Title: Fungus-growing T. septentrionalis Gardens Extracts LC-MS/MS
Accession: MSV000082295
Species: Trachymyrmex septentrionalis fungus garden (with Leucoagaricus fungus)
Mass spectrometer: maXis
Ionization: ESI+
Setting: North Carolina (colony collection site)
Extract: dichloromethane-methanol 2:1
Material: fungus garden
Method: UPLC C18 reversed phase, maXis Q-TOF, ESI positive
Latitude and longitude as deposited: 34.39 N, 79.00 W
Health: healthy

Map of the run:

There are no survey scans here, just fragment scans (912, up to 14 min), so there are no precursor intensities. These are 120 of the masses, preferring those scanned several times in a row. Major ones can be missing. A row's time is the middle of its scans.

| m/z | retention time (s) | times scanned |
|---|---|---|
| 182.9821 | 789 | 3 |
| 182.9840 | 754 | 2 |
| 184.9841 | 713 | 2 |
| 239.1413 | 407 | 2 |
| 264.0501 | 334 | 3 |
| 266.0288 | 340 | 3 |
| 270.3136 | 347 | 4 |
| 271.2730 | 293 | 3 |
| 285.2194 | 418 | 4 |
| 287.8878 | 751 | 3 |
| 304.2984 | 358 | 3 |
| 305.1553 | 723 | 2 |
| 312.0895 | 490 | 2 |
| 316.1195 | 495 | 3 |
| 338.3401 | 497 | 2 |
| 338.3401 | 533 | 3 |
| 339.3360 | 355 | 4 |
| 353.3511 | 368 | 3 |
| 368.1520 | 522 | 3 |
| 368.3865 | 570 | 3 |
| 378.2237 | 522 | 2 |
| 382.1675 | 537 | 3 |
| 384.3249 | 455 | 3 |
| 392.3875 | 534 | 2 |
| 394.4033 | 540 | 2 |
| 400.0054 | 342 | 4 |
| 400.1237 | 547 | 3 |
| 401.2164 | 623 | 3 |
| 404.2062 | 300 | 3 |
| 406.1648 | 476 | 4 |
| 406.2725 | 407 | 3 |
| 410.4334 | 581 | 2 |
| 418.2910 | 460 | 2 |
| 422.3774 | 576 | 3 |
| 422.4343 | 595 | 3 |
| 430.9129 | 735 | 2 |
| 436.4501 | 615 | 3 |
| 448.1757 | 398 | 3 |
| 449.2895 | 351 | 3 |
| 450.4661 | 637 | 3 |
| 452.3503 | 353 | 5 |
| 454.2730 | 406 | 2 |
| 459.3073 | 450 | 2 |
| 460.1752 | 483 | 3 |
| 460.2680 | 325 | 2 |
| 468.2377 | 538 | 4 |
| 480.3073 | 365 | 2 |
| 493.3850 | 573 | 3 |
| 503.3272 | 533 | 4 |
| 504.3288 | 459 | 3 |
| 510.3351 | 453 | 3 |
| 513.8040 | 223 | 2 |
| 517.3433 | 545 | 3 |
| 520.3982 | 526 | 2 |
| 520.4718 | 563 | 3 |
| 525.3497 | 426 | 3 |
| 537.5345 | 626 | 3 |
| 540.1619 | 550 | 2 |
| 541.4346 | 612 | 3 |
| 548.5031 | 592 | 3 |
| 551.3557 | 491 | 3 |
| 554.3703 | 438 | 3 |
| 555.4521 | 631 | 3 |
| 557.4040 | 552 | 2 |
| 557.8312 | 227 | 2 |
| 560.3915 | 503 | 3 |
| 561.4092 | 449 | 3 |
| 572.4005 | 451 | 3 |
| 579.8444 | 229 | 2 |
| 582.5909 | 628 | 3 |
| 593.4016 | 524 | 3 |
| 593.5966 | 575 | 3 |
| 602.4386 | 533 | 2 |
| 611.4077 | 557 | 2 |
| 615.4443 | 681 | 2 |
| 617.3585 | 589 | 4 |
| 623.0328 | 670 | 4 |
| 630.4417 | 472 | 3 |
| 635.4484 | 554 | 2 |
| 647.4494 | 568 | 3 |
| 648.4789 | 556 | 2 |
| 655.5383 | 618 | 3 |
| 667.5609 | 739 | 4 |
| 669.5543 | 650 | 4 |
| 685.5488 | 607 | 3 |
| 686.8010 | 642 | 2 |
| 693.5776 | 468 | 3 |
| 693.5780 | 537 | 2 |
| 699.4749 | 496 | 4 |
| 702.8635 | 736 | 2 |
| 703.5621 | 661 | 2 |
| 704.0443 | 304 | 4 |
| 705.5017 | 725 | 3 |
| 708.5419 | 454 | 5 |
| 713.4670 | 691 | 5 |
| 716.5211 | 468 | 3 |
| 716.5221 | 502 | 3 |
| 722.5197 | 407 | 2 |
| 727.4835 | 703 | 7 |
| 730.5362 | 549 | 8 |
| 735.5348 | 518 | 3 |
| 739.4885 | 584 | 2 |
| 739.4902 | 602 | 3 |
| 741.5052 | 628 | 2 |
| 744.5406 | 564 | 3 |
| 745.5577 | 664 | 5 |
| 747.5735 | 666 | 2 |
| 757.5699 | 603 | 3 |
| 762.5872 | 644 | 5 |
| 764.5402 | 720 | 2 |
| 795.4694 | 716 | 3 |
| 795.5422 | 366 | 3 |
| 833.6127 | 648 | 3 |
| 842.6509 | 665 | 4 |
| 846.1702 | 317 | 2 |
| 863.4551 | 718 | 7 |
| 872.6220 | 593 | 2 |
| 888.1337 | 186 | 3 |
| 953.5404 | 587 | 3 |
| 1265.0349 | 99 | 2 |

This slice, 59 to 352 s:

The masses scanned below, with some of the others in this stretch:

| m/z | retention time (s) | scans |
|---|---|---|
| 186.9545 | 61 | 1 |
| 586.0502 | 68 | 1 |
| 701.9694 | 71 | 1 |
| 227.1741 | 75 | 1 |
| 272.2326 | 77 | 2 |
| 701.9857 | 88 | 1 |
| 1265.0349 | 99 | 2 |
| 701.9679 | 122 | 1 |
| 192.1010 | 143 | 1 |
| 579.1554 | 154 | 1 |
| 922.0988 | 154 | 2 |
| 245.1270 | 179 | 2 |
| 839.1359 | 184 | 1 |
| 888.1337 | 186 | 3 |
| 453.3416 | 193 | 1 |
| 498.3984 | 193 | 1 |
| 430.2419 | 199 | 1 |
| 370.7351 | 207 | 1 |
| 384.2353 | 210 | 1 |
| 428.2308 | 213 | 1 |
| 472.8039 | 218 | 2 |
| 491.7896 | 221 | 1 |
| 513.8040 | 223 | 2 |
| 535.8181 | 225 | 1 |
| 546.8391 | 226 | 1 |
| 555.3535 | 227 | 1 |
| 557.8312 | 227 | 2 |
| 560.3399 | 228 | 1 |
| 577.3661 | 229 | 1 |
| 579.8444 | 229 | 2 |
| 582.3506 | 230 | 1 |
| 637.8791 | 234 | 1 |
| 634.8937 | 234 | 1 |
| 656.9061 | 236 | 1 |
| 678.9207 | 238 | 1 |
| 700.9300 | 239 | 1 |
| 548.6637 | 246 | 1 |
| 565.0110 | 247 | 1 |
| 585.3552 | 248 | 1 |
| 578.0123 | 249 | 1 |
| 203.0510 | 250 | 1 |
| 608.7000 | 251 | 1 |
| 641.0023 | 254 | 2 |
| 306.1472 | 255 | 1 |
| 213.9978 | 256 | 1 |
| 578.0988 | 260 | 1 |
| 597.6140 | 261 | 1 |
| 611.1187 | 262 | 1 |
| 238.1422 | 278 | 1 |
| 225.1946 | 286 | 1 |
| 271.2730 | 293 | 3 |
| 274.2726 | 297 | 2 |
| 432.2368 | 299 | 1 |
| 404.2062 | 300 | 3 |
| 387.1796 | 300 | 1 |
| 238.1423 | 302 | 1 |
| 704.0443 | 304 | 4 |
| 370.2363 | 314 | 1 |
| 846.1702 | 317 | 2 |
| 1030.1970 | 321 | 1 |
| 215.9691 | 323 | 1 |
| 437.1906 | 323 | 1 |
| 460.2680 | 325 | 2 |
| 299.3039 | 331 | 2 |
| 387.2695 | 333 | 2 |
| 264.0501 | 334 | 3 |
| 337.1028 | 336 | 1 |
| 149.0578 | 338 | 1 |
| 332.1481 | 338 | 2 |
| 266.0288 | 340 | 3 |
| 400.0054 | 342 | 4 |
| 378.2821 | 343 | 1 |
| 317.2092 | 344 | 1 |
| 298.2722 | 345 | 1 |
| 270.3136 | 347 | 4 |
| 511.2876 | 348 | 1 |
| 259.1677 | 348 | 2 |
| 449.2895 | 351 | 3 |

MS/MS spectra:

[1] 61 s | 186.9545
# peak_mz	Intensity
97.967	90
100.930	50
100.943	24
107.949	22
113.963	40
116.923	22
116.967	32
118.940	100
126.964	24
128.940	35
Reads as inorganic or metal-containing ion. A better scan would help confirm this.

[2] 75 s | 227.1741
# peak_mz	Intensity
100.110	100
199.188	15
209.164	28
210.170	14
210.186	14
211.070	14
Tentative composition C12H23N2O2+. A better scan would help confirm this. Some main peaks are unassigned, so the spectrum may be mixed.

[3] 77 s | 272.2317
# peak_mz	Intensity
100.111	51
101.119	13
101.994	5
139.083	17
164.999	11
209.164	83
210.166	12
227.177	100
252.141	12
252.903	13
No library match. Tentative formulas, best first: C14H30N3O2+, score 0.09. Small ions: 100.111 C6H14N+.

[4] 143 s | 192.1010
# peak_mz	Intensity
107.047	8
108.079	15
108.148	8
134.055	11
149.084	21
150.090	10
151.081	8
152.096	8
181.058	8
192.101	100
Tentative composition C11H14NO2+.

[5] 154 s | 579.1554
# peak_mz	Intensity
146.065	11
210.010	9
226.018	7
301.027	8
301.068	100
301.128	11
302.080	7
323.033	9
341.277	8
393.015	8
Tentative composition C36H30NaO2P2+. A better scan would help confirm this. Some main peaks are unassigned, so the spectrum may be mixed.

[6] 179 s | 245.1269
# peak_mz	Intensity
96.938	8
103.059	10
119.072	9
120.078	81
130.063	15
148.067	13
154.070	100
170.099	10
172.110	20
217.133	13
Composition C14H17N2O2+; not identified further. A better scan would help confirm this. Some main peaks are unassigned, so the spectrum may be mixed.

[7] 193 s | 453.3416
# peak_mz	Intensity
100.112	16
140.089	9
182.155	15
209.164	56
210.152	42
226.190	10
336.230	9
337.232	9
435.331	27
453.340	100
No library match. No confident formula. Precursor loses H2O to 435.331. Small ions: 100.112 C6H14N+.

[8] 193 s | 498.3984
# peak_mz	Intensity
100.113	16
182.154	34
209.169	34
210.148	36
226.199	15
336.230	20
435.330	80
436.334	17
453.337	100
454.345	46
Tentative composition C25H56NO8+. This spectrum alone may not be enough to confirm it. Some main peaks are unassigned, so the spectrum may be mixed.

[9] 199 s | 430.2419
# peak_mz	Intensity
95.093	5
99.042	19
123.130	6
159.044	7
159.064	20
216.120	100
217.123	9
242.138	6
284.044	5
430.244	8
Tentative composition C21H36NO8+. A better scan would help confirm this. Some main peaks are unassigned, so the spectrum may be mixed.

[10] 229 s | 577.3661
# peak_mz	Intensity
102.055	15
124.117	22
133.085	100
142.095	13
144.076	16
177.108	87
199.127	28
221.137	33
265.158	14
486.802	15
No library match. No confident formula. Small ions: 144.076 C5H10N3O2+, 102.055 C4H8NO2+.

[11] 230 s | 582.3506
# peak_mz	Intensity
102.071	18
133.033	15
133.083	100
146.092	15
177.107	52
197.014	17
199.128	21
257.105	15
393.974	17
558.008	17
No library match. No confident formula. Small ions: 146.092 C5H12N3O2+.

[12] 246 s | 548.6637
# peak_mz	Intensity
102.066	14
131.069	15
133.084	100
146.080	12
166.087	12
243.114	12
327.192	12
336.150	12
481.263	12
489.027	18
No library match. No confident formula. Small ions: 146.080 C6H12NO3+, 102.066 C3H8N3O+.

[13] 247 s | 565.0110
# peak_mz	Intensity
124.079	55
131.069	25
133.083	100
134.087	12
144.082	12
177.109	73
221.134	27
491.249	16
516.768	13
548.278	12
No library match. No confident formula. Small ions: 144.082 C10H10N+.

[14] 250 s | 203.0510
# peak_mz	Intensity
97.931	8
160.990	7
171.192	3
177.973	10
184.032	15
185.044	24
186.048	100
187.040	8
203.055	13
[M+H]+ of C12H10OS, probably Diphenylsulfoxide, [O-][S+](c1ccccc1)c1ccccc1. Class: Benzene and substituted derivatives. A better scan would help confirm this.
Peaks: 203.055 = precursor; 186.048 = C12H10S+•
Possible structures for C12H10OS [M+H]+ (probability): Diphenylsulfoxide, [O-][S+](c1ccccc1)c1ccccc1: 75%; something else: 25%

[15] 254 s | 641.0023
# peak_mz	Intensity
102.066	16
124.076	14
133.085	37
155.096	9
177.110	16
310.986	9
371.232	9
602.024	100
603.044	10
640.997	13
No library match. No confident formula. Small ions: 124.076 C7H10NO+, 102.066 C3H8N3O+.

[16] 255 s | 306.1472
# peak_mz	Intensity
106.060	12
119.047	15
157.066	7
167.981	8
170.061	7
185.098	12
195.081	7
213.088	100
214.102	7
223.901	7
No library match. Tentative formulas, best first: C12H24N3O4S+, score 0.09.

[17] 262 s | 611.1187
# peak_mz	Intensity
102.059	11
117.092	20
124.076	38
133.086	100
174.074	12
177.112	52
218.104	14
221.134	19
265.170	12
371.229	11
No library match. No confident formula. Small ions: 124.076 C7H10NO+, 117.092 C6H13O2+.

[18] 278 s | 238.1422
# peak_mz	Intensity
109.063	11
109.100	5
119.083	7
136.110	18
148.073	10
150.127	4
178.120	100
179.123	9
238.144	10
Tentative composition C13H20NO3+. A better scan would help confirm this. Some main peaks are unassigned, so the spectrum may be mixed.

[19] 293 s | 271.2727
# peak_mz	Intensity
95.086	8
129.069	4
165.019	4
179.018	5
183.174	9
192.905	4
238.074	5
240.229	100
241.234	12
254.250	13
Composition C16H35N2O+; not identified further. A better scan would help confirm this. Some main peaks are unassigned, so the spectrum may be mixed.

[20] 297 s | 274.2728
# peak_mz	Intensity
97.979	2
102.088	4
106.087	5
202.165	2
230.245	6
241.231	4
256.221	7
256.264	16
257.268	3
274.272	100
Ion C16H36NO2+, likely [M+H]+ of C16H35NO2; structure open.

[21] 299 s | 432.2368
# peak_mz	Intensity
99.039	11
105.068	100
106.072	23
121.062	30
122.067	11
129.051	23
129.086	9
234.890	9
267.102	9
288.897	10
Tentative composition C24H34NO6+. A better scan would help confirm this. Some main peaks are unassigned, so the spectrum may be mixed.

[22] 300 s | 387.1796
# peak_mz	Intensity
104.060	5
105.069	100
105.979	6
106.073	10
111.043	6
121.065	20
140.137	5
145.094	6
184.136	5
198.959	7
[M+H]+ of C22H26O6; best candidate, uncertain: Cc1ccc(C2OC3COC(c4ccc(C)cc4)OC3C(C(O)CO)O2)cc1. A better scan would help confirm this.
Peaks: 121.065 = C8H9O+; 105.069 = C8H9+
Possible structures for C22H26O6 [M+H]+ (probability): Cc1ccc(C2OC3COC(c4ccc(C)cc4)OC3C(C(O)CO)O2)cc1: 57%; Cc1ccccc1C1OC2COC(c3ccccc3C)OC2C(C(O)CO)O1: 3%; something else: 40%

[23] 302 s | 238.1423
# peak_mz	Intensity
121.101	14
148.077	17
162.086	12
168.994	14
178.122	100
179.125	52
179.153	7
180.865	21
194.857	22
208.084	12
Tentative composition C11H21NNaO3+. A better scan would help confirm this. Some main peaks are unassigned, so the spectrum may be mixed.

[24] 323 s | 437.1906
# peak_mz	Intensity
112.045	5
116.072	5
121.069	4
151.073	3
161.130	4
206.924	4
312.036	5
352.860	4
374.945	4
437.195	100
Tentative composition C24H30NaO6+. This ion alone may not settle the call.

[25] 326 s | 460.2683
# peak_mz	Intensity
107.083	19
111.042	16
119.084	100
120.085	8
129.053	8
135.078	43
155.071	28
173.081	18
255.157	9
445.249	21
Tentative composition C26H38NO6+. Some main peaks are unassigned, so the spectrum may be mixed.

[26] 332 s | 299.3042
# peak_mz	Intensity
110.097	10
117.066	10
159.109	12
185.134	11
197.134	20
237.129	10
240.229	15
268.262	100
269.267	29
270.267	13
Composition C18H39N2O+; not identified further. A better scan would help confirm this.

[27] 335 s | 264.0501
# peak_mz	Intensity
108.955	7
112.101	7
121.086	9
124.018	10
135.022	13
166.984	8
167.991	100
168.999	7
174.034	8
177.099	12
Ion C13H14NOS2+, likely [M+H]+ of C13H13NOS2; structure open. A better scan would help confirm this.
Possible structures for C13H13NOS2 [M+H]+ (probability): 2-(1,3-benzothiazol-2-ylsulfanyl)cyclohexan-1-one, O=C1CCCCC1Sc1nc2ccccc2s1: 29%; something else: 71%

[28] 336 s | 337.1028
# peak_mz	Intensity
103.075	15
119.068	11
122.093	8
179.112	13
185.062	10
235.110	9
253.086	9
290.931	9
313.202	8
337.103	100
Tentative composition C18H18NaO5+. A better scan would help confirm this.

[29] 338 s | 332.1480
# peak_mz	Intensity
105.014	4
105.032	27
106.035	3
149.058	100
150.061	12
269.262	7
Tentative composition C18H22NO5+. This ion alone may not settle the call.

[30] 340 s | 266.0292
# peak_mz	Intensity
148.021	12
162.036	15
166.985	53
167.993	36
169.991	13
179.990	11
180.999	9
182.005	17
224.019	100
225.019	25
[M+H]+ of C12H11NO2S2, probably 3-(1,3-Benzothiazol-2-ylthio)pentane-2,4-dione, CC(=O)C(Sc1nc2ccccc2s1)C(C)=O.
Peaks: 224.019 = C10H10NOS2+ loss of C2H2O; 167.993 = C7H6NS2+ (*Sc1nc2ccccc2s1); 166.985 = C7H5NS2+•; 148.021 = C8H6NS+
Possible structures for C12H11NO2S2 [M+H]+ (probability): 3-(1,3-Benzothiazol-2-ylthio)pentane-2,4-dione, CC(=O)C(Sc1nc2ccccc2s1)C(C)=O: 72%; something else: 28%

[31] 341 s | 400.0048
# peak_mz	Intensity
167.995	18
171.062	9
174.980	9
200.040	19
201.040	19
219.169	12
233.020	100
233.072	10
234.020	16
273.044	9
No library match. No confident formula.

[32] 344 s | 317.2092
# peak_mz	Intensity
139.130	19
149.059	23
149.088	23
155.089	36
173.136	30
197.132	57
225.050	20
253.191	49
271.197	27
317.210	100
Tentative composition C20H29O3+. Some main peaks are unassigned, so the spectrum may be mixed.

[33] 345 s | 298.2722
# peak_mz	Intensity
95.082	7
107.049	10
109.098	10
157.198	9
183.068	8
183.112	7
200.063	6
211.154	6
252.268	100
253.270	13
Ion C18H36NO2+, likely [M+H]+ of C18H35NO2; structure open.
Peaks: 252.268 = C17H34N+ loss of CH2O2; 107.049 = C7H7O+

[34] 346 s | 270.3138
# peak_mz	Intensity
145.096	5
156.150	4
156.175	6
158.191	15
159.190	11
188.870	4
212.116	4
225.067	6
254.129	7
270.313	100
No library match. No confident formula. Small ions: 156.175 C10H22N+.

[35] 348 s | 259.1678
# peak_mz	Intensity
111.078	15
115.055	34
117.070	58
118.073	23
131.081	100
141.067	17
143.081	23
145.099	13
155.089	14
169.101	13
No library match. No confident formula. Small ions: 169.101 C13H13+, 117.070 C9H9+, 115.055 C9H7+.

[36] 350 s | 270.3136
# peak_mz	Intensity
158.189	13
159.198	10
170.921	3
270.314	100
Tentative composition C18H40N+. A better scan would help confirm this.

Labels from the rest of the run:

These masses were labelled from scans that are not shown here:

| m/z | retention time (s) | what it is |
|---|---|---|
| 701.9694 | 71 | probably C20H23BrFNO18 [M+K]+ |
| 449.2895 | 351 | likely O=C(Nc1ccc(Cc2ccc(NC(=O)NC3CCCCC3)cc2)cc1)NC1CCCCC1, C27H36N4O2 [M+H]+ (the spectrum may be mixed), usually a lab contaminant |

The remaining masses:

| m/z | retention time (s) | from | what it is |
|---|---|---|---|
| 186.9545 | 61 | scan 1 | probably an inorganic or metal-containing ion |
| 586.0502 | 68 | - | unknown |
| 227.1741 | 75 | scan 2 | tentatively C12H23N2O2+ (the spectrum may be mixed) |
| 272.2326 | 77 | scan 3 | unknown |
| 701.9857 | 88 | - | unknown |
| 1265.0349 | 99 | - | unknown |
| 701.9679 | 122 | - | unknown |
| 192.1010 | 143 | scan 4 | tentatively C11H14NO2+ |
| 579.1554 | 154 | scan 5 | tentatively C36H30NaO2P2+ (the spectrum may be mixed) |
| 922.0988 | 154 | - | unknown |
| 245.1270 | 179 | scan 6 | probably C14H17N2O2+ (the spectrum may be mixed) |
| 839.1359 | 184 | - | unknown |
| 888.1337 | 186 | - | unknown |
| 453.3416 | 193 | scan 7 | unknown |
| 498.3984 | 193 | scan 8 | tentatively C25H56NO8+ (the spectrum may be mixed) |
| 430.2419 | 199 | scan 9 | tentatively C21H36NO8+ (the spectrum may be mixed) |
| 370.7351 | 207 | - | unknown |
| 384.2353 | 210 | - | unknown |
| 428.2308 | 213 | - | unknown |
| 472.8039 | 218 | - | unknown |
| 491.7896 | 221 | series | probably an ethoxylated polymer, one of a series with steps of C2H4O |
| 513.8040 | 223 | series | probably an ethoxylated polymer, one of a series with steps of C2H4O |
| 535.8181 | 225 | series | probably an ethoxylated polymer, one of a series with steps of C2H4O |
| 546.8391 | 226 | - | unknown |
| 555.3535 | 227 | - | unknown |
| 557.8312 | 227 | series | probably an ethoxylated polymer, one of a series with steps of C2H4O |
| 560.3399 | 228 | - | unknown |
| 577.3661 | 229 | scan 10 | unknown |
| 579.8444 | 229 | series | probably an ethoxylated polymer, one of a series with steps of C2H4O |
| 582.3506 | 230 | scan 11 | unknown |
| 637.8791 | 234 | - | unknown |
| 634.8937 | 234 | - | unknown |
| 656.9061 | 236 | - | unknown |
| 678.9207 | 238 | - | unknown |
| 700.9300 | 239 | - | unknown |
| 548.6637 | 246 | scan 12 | unknown |
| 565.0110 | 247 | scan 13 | unknown |
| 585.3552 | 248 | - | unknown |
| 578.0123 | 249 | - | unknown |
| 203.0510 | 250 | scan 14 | likely Diphenylsulfoxide, C12H10OS [M+H]+, usually a lab contaminant |
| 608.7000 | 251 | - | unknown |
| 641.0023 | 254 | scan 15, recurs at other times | unknown (perhaps background, or a peak's tail) |
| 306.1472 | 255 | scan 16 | unknown |
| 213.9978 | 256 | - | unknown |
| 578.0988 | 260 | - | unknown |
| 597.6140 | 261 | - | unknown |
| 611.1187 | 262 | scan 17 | unknown |
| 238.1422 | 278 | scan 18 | tentatively C13H20NO3+ (the spectrum may be mixed) |
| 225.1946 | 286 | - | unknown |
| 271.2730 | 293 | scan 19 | probably C16H35N2O+ (the spectrum may be mixed) |
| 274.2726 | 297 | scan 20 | probably C16H35NO2 [M+H]+ |
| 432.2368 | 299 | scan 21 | tentatively C24H34NO6+ (the spectrum may be mixed) |
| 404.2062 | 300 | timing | probably [M+NH4]+ of the molecule that gives 387.1796 (C22H26O6) |
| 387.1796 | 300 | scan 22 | tentatively Cc1ccc(C2OC3COC(c4ccc(C)cc4)OC3C(C(O)CO)O2)cc1, C22H26O6 [M+H]+ |
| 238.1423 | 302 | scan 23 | tentatively C11H21NNaO3+ (the spectrum may be mixed) |
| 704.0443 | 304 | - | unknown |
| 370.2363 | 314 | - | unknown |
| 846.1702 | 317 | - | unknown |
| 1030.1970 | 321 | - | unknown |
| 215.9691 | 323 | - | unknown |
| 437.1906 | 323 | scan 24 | tentatively C24H30NaO6+ |
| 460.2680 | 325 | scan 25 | tentatively C26H38NO6+ (the spectrum may be mixed) |
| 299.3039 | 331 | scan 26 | probably C18H39N2O+ |
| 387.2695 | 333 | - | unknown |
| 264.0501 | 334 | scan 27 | probably C13H13NOS2 [M+H]+ |
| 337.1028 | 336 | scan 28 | tentatively C18H18NaO5+ |
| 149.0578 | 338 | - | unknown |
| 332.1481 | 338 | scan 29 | tentatively C18H22NO5+ |
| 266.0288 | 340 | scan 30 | likely 3-(1,3-Benzothiazol-2-ylthio)pentane-2,4-dione, C12H11NO2S2 [M+H]+, usually a lab contaminant |
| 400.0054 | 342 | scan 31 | unknown |
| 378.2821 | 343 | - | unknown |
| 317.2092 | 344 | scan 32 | tentatively C20H29O3+ (the spectrum may be mixed) |
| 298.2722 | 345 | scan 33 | probably C18H35NO2 [M+H]+ |
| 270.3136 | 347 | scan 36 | tentatively C18H40N+ |
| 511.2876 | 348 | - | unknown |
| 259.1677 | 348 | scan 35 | unknown |

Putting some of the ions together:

- At 300 s, 2 masses probably come from one molecule, tentatively Cc1ccc(C2OC3COC(c4ccc(C)cc4)OC3C(C(O)CO)O2)cc1 (C22H26O6): 387.1796 [M+H]+ and 404.2062 [M+NH4]+.